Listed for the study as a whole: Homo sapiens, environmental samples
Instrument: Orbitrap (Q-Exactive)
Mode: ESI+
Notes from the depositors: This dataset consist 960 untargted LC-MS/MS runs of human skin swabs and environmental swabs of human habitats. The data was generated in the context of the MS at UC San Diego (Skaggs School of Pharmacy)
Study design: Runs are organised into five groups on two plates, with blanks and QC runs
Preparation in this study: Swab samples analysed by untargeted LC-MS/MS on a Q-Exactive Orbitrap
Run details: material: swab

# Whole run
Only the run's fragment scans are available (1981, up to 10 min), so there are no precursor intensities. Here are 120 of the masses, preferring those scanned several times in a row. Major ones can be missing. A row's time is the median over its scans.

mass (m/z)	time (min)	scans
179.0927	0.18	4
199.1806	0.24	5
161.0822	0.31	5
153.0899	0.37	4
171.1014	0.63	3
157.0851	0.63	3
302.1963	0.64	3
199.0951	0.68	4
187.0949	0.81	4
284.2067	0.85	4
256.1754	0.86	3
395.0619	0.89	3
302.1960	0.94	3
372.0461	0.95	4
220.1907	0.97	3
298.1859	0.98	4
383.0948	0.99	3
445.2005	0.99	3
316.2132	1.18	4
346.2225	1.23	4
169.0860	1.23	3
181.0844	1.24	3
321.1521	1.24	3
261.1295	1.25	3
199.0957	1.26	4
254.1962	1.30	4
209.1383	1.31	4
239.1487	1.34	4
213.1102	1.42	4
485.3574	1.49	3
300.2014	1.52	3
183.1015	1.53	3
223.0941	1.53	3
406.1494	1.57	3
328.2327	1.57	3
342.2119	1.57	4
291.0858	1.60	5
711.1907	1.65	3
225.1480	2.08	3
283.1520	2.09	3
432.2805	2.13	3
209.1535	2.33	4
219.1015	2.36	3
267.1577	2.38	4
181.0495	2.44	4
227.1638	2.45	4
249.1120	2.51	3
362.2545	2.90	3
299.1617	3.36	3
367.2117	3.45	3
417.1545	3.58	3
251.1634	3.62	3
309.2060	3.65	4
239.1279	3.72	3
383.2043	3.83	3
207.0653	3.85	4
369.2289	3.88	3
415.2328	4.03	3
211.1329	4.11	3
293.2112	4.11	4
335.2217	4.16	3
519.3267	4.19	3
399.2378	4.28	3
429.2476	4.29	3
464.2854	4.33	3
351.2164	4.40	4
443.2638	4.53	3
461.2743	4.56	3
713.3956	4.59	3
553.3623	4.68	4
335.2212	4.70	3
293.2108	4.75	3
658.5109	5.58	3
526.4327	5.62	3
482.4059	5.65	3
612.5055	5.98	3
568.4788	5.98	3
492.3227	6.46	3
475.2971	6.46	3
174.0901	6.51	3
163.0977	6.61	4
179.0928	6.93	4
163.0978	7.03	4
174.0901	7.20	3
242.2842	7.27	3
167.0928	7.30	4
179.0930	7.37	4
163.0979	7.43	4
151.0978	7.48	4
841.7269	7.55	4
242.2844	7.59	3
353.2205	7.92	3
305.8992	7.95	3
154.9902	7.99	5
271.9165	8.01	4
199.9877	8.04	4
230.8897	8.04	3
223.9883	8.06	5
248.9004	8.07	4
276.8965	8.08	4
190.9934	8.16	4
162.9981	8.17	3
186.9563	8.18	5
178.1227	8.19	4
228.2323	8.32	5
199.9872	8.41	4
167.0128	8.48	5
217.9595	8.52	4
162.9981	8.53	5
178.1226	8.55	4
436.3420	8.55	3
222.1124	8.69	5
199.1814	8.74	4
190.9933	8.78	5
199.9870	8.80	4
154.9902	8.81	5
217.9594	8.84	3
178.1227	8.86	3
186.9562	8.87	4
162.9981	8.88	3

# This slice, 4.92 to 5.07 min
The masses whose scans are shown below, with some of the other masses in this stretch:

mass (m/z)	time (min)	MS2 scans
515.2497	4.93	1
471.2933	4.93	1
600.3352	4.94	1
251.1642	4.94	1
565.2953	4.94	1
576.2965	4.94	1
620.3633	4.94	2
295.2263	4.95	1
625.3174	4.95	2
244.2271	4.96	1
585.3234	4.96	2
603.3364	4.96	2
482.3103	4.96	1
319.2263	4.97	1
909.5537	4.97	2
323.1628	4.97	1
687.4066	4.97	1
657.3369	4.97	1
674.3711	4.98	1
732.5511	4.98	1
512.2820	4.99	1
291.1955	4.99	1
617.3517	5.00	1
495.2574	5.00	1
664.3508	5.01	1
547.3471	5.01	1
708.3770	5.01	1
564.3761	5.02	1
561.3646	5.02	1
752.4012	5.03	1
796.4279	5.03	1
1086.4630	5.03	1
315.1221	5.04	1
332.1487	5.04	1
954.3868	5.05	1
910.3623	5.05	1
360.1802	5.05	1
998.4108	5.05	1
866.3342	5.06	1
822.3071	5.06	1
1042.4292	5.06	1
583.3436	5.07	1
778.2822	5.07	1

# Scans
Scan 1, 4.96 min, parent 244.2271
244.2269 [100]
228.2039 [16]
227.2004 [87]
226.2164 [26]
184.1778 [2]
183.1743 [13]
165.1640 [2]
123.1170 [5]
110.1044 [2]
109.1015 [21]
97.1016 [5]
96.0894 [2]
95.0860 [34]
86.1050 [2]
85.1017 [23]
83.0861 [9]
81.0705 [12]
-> [M+H]+ of C14H29NO2; a weak lead is N-lauroylethanolamine, CCCCCCCCCCCC(=O)NCCO or something close to it. Likely class: Organonitrogen compounds.
Fragment ions:
81.0705 C6H9+
83.0861 C6H11+ loss of C8H19NO2
85.1017 C6H13+ loss of C8H17NO2
95.0860 C7H11+
97.1016 C7H13+ loss of C7H17NO2
109.1015 C8H13+
123.1170 C9H15+
183.1743 C12H23O+ loss of C2H7NO
226.2164 C14H28NO+ loss of H2O
227.2004 C14H27O2+ loss of NH3
244.2269 precursor

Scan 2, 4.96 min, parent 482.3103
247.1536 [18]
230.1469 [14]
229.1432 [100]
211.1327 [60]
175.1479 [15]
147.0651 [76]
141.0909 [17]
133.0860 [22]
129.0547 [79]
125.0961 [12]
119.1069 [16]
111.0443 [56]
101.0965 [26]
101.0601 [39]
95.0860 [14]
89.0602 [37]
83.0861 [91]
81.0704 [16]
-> Best ion formula, uncertain: C26H44NO7+.
Fragment ions:
81.0704 C6H9+
83.0861 C6H11+
95.0860 C7H11+
101.0601 C5H9O2+
101.0965 C6H13O+
111.0443 C6H7O2+
119.1069 C6H15O2+
125.0961 C8H13O+
129.0547 C6H9O3+
141.0909 C8H13O2+
147.0651 C6H11O4+
175.1479 C13H19+
211.1327 C12H19O3+
229.1432 C12H21O4+
247.1536 C12H23O5+

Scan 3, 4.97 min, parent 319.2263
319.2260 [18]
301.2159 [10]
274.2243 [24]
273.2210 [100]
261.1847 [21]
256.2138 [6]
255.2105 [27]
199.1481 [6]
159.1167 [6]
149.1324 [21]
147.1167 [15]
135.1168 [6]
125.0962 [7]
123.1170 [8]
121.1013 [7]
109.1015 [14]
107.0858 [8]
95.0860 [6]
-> The ion is C20H31O3+. Likely class: Prenol lipids.
Fragment ions:
95.0860 C7H11+
107.0858 C8H11+
109.1015 C8H13+
121.1013 C9H13+ loss of C11H18O3
123.1170 C9H15+ loss of C11H16O3
125.0962 C8H13O+ loss of C12H18O2
135.1168 C10H15+ loss of C10H16O3
147.1167 C11H15+ loss of C9H16O3
149.1324 C11H17+ loss of C9H14O3
159.1167 C12H15+ loss of C8H16O3
199.1481 C15H19+ loss of C5H12O3
255.2105 C19H27+ loss of CH2O2 + H2O
261.1847 C17H25O2+ loss of C3H6O
273.2210 C19H29O+ loss of CH2O2
301.2159 C20H29O2+ loss of H2O
319.2260 precursor

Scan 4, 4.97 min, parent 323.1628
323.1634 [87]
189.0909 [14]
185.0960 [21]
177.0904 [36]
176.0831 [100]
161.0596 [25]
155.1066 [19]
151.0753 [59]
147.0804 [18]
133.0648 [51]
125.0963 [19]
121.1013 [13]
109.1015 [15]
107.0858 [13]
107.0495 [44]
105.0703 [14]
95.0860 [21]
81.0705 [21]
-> Low-mass fragments fit 121.1013 C9H13+, 109.1015 C8H13+, 107.0858 C8H11+, 107.0495 C7H7O+, 105.0703 C8H9+, 95.0860 C7H11+, 81.0705 C6H9+. Ranked ion formulas (unconfirmed): C21H23O3+, score 0.45. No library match.

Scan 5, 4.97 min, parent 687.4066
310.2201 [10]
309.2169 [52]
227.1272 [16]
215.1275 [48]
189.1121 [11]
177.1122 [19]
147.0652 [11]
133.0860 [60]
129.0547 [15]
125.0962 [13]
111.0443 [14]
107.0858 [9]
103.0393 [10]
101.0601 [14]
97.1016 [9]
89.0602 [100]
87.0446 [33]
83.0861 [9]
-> Low-mass fragments fit 107.0858 C8H11+, 103.0393 C4H7O3+, 101.0601 C5H9O2+, 97.1016 C7H13+, 89.0602 C4H9O2+, 87.0446 C4H7O2+, 83.0861 C6H11+. Possible markers: 89.0602 (polyethylene glycol unit). Ranked ion formulas (unconfirmed): C34H59N2O12+, score 0.18. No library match.

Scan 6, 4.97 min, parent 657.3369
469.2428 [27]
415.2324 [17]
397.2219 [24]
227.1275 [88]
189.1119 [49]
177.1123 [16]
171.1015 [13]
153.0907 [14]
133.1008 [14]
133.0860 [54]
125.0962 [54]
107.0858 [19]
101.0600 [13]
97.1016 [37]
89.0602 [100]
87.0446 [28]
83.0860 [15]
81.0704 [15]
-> Low-mass fragments fit 107.0858 C8H11+, 101.0600 C5H9O2+, 97.1016 C7H13+, 89.0602 C4H9O2+, 87.0446 C4H7O2+, 83.0860 C6H11+, 81.0704 C6H9+. Possible markers: 89.0602 (polyethylene glycol unit). Ranked ion formulas (unconfirmed): C35H49N2O10+, score 0.09. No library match.

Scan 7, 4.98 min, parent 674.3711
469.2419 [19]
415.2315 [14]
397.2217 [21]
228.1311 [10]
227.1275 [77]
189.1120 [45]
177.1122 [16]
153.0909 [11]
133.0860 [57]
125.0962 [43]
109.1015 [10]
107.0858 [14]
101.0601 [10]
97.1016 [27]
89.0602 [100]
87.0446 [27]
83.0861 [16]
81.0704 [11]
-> Low-mass fragments fit 109.1015 C8H13+, 107.0858 C8H11+, 101.0601 C5H9O2+, 97.1016 C7H13+, 89.0602 C4H9O2+, 87.0446 C4H7O2+, 83.0861 C6H11+, 81.0704 C6H9+. Possible markers: 89.0602 (polyethylene glycol unit). Ranked ion formulas (unconfirmed): C31H57NNaO13+, score 0.15. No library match.

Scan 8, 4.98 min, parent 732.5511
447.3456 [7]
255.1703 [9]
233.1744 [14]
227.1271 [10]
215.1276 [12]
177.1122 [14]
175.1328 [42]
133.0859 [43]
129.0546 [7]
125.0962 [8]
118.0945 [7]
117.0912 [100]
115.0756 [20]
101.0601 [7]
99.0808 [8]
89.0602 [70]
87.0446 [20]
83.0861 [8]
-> Tentatively PPG (12), CC(O)COC(C)COC(C)COC(C)COC(C)COC(C)COC(C)COC(C)COC(C)COC(C)COC(C)COC(C)CO (C36H74O13, [M+NH4]+). Likely class: Organooxygen compounds.
Possible structures for C36H74O13 [M+NH4]+ (probability):
PPG (12), CC(O)COC(C)COC(C)COC(C)COC(C)COC(C)COC(C)COC(C)COC(C)COC(C)COC(C)COC(C)CO, p=0.67
OCCCOCCCOCCCOCCCOCCCOCCCOCCCOCCCOCCCOCCCOCCCOCCCO, p=0.05
something else, p=0.28
Fragment ions:
83.0861 C6H11+
87.0446 C4H7O2+
89.0602 C4H9O2+
99.0808 C6H11O+
101.0601 C5H9O2+
115.0756 C6H11O2+
117.0912 C6H13O2+
125.0962 C8H13O+
129.0546 C6H9O3+
175.1328 C9H19O3+
215.1276 C11H19O4+
233.1744 C12H25O4+

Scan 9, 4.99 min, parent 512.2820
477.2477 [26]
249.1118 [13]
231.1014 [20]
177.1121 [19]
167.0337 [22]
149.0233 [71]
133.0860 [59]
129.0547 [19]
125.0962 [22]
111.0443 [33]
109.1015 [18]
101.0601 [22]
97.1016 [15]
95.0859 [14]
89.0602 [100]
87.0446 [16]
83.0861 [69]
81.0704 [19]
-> Neutral losses: H2O + NH3 to 477.2477. Low-mass fragments fit 109.1015 C8H13+, 101.0601 C5H9O2+, 97.1016 C7H13+, 95.0859 C7H11+, 89.0602 C4H9O2+, 87.0446 C4H7O2+, 83.0861 C6H11+, 81.0704 C6H9+. Possible markers: 89.0602 (polyethylene glycol unit). Ranked ion formulas (unconfirmed): C24H43NNaO9+, score 0.09. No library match.

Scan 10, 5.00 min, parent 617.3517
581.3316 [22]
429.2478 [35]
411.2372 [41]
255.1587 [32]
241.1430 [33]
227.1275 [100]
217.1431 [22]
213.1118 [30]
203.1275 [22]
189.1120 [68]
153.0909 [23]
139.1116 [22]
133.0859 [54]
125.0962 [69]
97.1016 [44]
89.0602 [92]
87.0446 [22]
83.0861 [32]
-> Best ion formula, uncertain: C31H53O12+.
Fragment ions:
83.0861 C6H11+
87.0446 C4H7O2+
89.0602 C4H9O2+
97.1016 C7H13+
125.0962 C8H13O+
139.1116 C9H15O+
153.0909 C9H13O2+
189.1120 C9H17O4+
203.1275 C10H19O4+
213.1118 C11H17O4+
217.1431 C11H21O4+
227.1275 C12H19O4+
241.1430 C13H21O4+
255.1587 C14H23O4+
411.2372 C22H35O7+
429.2478 C22H37O8+ loss of C9H16O4
581.3316 C31H49O10+ loss of 2 H2O

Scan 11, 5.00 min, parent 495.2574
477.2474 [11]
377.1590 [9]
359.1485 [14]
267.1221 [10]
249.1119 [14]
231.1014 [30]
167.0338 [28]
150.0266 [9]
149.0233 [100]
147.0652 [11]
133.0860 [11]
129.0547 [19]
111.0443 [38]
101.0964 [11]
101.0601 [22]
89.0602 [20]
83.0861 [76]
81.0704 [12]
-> Likely formula C26H38O9 ([M+H]+, ion C26H39O9+).
Possible structures for C26H38O9 [M+H]+ (probability):
O=C(O)CCCCC(=O)OCCCCCCOC(=O)c1ccc(C(=O)OCCCCCCO)cc1, p=0.14
something else, p=0.86
Fragment ions:
81.0704 C6H9+
83.0861 C6H11+
89.0602 C4H9O2+
101.0601 C5H9O2+
101.0964 C6H13O+
111.0443 C6H7O2+
129.0547 C6H9O3+
147.0652 C6H11O4+
149.0233 C8H5O3+
167.0338 C8H7O4+
231.1014 C14H15O3+
249.1119 C14H17O4+
267.1221 C14H19O5+
377.1590 C20H25O7+ loss of C6H14O2
477.2474 C26H37O8+ loss of H2O

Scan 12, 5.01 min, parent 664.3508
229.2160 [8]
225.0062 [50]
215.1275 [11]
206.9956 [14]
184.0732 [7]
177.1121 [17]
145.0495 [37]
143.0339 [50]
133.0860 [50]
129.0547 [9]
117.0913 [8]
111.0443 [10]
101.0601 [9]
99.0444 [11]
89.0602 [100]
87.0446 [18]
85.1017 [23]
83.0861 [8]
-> Low-mass fragments fit 111.0443 C6H7O2+, 101.0601 C5H9O2+, 99.0444 C5H7O2+, 89.0602 C4H9O2+, 87.0446 C4H7O2+, 85.1017 C6H13+, 83.0861 C6H11+. Possible markers: 89.0602 (polyethylene glycol unit). Ranked ion formulas (unconfirmed): C35H54NO9S+, score 0.09. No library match.

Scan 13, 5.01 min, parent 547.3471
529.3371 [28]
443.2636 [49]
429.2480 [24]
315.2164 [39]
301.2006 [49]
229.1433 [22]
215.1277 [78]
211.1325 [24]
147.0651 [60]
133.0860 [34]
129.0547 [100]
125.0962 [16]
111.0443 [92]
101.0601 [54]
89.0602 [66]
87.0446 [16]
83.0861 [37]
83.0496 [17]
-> C28H51O10+ fits the precursor's mass; [M+H]+ of C28H50O10. Structure not assigned.
Fragment ions:
83.0496 C5H7O+
83.0861 C6H11+
87.0446 C4H7O2+
89.0602 C4H9O2+
101.0601 C5H9O2+
111.0443 C6H7O2+
125.0962 C8H13O+
129.0547 C6H9O3+
147.0651 C6H11O4+
211.1325 C12H19O3+
215.1277 C11H19O4+
229.1433 C12H21O4+
301.2006 C16H29O5+
315.2164 C17H31O5+
429.2480 C22H37O8+ loss of C6H14O2
443.2636 C23H39O8+ loss of C5H12O2
529.3371 C28H49O9+ loss of H2O

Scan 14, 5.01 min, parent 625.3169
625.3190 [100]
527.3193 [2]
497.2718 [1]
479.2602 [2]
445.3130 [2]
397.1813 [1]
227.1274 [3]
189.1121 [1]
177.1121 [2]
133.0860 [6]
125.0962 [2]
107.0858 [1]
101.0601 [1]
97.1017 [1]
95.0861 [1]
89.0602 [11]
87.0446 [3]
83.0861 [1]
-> Likely formula C30H50O12 ([M+Na]+, ion C30H50NaO12+). Another ion of the same compound would help confirm this.
Fragment ions:
83.0861 C6H11+
87.0446 C4H7O2+
89.0602 C4H9O2+
95.0861 C7H11+
97.1017 C7H13+
101.0601 C5H9O2+
107.0858 C8H11+
125.0962 C8H13O+
189.1121 C9H17O4+
227.1274 C12H19O4+
445.3130 C22H46NaO7+ loss of C8H4O5
479.2602 C24H40NaO8+ loss of C6H10O4
497.2718 C24H42NaO9+ loss of C6H8O3
527.3193 C26H48NaO9+ loss of C4H2O3
625.3190 precursor

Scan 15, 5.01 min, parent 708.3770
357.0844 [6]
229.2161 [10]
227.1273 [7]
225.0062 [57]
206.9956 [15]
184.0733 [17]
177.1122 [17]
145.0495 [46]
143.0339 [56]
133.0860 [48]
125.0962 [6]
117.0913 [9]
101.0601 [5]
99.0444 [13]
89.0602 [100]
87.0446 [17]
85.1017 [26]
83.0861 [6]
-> Low-mass fragments fit 101.0601 C5H9O2+, 99.0444 C5H7O2+, 89.0602 C4H9O2+, 87.0446 C4H7O2+, 85.1017 C6H13+, 83.0861 C6H11+. Possible markers: 89.0602 (polyethylene glycol unit). No formula scored well. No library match.

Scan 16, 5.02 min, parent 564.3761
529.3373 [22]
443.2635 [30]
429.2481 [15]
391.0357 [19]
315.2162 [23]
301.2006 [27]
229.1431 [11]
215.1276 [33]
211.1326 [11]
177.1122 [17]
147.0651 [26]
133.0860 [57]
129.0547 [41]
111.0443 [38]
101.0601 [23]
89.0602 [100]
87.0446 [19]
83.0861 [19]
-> Low-mass fragments fit 101.0601 C5H9O2+, 89.0602 C4H9O2+, 87.0446 C4H7O2+, 83.0861 C6H11+. Possible markers: 89.0602 (polyethylene glycol unit). Ranked ion formulas (unconfirmed): C28H54NO10+, score 0.14. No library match.

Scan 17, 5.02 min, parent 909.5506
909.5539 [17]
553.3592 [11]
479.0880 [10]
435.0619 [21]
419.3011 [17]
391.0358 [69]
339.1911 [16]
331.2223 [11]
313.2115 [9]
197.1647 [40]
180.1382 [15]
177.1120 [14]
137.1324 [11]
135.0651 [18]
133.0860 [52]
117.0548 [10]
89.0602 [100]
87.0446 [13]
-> Low-mass fragments fit 137.1324 C10H17+, 117.0548 C5H9O3+, 89.0602 C4H9O2+, 87.0446 C4H7O2+. Possible markers: 89.0602 (polyethylene glycol unit). No formula scored well. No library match.

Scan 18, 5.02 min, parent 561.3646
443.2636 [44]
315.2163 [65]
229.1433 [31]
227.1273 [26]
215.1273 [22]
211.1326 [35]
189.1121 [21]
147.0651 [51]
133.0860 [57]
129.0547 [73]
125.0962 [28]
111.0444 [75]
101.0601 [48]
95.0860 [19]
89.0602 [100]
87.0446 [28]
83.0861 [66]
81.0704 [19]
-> Low-mass fragments fit 111.0444 C6H7O2+, 101.0601 C5H9O2+, 95.0860 C7H11+, 89.0602 C4H9O2+, 87.0446 C4H7O2+, 83.0861 C6H11+, 81.0704 C6H9+. Possible markers: 89.0602 (polyethylene glycol unit). Ranked ion formulas (unconfirmed): C29H53O10+, score 0.48. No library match.

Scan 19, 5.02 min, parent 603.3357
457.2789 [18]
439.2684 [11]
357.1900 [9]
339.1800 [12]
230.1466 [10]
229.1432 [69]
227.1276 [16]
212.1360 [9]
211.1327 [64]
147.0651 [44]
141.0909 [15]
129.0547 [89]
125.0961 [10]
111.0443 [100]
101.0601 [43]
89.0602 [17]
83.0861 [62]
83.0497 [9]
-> Appears at about the same time as scan 14, and the two masses fit one molecule, C30H50O12, as [M+Na]+ there and [M+H]+ here. That would make the ion C30H51O12+.
Fragment ions:
83.0497 C5H7O+
83.0861 C6H11+
89.0602 C4H9O2+
101.0601 C5H9O2+
111.0443 C6H7O2+
125.0961 C8H13O+
129.0547 C6H9O3+
141.0909 C8H13O2+
147.0651 C6H11O4+
211.1327 C12H19O3+
227.1276 C12H19O4+
229.1432 C12H21O4+
339.1800 C18H27O6+
357.1900 C18H29O7+
439.2684 C24H39O7+ loss of C6H12O5
457.2789 C24H41O8+ loss of C6H10O4

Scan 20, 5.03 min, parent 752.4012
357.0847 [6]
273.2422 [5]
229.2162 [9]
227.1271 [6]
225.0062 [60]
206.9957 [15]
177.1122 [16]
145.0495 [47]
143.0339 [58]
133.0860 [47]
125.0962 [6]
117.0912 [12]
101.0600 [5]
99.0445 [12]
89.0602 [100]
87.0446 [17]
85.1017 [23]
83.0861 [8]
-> Low-mass fragments fit 99.0445 C5H7O2+, 89.0602 C4H9O2+, 87.0446 C4H7O2+, 85.1017 C6H13+, 83.0861 C6H11+. Possible markers: 89.0602 (polyethylene glycol unit). No formula scored well. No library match.

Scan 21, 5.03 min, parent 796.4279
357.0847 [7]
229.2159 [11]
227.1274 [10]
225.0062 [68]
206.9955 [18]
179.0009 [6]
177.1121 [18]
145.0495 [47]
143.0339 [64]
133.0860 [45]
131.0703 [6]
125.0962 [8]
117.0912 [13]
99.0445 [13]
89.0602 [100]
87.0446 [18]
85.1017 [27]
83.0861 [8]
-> Low-mass fragments fit 99.0445 C5H7O2+, 89.0602 C4H9O2+, 87.0446 C4H7O2+, 85.1017 C6H13+, 83.0861 C6H11+. Possible markers: 89.0602 (polyethylene glycol unit). No formula scored well. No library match.

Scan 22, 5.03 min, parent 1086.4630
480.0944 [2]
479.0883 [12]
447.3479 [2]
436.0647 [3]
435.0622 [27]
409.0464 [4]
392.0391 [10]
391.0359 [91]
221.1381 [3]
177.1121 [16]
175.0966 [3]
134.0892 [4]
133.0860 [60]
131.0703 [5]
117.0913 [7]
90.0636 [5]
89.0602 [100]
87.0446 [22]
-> Low-mass fragments fit 117.0913 C6H13O2+, 89.0602 C4H9O2+, 87.0446 C4H7O2+. Possible markers: 89.0602 (polyethylene glycol unit). No formula scored well. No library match.

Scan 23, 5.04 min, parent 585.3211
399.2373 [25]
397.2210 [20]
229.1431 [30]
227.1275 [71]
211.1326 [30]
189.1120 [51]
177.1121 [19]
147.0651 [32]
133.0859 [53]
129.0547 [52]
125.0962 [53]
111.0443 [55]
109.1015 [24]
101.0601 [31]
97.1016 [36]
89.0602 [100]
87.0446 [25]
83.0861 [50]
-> Low-mass fragments fit 109.1015 C8H13+, 101.0601 C5H9O2+, 97.1016 C7H13+, 89.0602 C4H9O2+, 87.0446 C4H7O2+, 83.0861 C6H11+. Possible markers: 89.0602 (polyethylene glycol unit). Ranked ion formulas (unconfirmed): C30H50O9P+, score 0.10. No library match.

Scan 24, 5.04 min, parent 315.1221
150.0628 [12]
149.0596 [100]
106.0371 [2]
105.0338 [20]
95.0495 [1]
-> [M+H]+ of C18H18O5; probably Diethylene glycol dibenzoate, O=C(OCCOCCOC(=O)c1ccccc1)c1ccccc1 or a near isomer.
Possible structures for C18H18O5 [M+H]+ (probability):
Diethylene glycol dibenzoate, O=C(OCCOCCOC(=O)c1ccccc1)c1ccccc1, p=0.42
something else, p=0.58
Fragment ions:
105.0338 C7H5O+
149.0596 C9H9O2+ loss of C9H10O3

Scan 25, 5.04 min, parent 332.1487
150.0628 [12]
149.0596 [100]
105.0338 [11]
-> Appears at about the same time as scan 24, and together they fit one molecule, C18H18O5, as [M+H]+ there and [M+NH4]+ here. Diethylene glycol dibenzoate, O=C(OCCOCCOC(=O)c1ccccc1)c1ccccc1; C18H18O5, [M+NH4]+. No standard was run. Likely class: Benzene and substituted derivatives.
Possible structures for C18H18O5 [M+NH4]+ (probability):
Diethylene glycol dibenzoate, O=C(OCCOCCOC(=O)c1ccccc1)c1ccccc1, p=0.97
something else, p=0.03
Fragment ions:
105.0338 C7H5O+ benzoyl
149.0596 C9H9O2+ (*CCOC(=O)c1ccccc1)

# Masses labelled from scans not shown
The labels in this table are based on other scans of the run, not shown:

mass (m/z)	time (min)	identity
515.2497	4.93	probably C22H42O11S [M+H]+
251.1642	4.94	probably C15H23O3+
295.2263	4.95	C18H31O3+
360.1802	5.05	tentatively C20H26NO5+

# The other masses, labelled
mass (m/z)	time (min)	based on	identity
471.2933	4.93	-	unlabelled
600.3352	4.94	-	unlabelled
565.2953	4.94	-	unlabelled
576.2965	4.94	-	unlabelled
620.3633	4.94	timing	probably [M+NH4]+ of the molecule that gives 625.3174 (C30H50O12)
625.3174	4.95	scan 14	probably C30H50O12 [M+Na]+
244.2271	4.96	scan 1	tentatively N-lauroylethanolamine or an isomer, C14H29NO2 [M+H]+
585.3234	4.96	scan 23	unlabelled
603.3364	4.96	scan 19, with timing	probably [M+H]+ of the molecule that gives 625.3174 (C30H50O12)
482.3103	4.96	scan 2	tentatively C26H44NO7+
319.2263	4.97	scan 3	C20H31O3+
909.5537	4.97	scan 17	unlabelled
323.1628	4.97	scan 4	unlabelled
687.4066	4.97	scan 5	unlabelled
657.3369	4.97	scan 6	unlabelled
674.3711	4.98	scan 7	unlabelled
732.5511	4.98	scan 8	tentatively PPG (12), C36H74O13 [M+NH4]+, usually a lab contaminant
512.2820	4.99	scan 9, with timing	probably [M+NH4]+ of the molecule that gives 495.2574 (C26H38O9)
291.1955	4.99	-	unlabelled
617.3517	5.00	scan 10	tentatively C31H53O12+
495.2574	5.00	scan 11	probably C26H38O9 [M+H]+
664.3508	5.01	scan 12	unlabelled
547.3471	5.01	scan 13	probably C28H50O10 [M+H]+
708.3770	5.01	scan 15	unlabelled
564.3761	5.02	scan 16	unlabelled
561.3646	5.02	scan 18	unlabelled
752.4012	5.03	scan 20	unlabelled
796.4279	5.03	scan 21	unlabelled
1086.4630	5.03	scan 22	unlabelled
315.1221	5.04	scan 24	likely Diethylene glycol dibenzoate or an isomer, C18H18O5 [M+H]+, usually a lab contaminant
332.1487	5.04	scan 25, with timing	probably [M+NH4]+ of the molecule that gives 315.1221 (likely Diethylene glycol dibenzoate or an isomer), usually a lab contaminant
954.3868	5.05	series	probably a PEG-type polymer or detergent, in a series with steps of C2H4O
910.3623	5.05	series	probably a PEG-type polymer or detergent, in a series with steps of C2H4O
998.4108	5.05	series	probably a PEG-type polymer or detergent, in a series with steps of C2H4O
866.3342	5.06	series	probably a PEG-type polymer or detergent, in a series with steps of C2H4O
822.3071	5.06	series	probably a PEG-type polymer or detergent, in a series with steps of C2H4O
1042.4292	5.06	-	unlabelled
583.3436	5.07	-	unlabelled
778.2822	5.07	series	probably a PEG-type polymer or detergent, in a series with steps of C2H4O

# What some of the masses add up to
- At 4.95 min, 3 masses probably come from one molecule, C30H50O12: 625.3174 [M+Na]+, 603.3364 [M+H]+ and 620.3633 [M+NH4]+.
- At 5.00 min, 2 masses probably come from one molecule, C26H38O9: 495.2574 [M+H]+ and 512.2820 [M+NH4]+.
- At 5.04 min, 2 masses probably come from one molecule, likely Diethylene glycol dibenzoate or an isomer (C18H18O5), usually a lab contaminant: 315.1221 [M+H]+ and 332.1487 [M+NH4]+.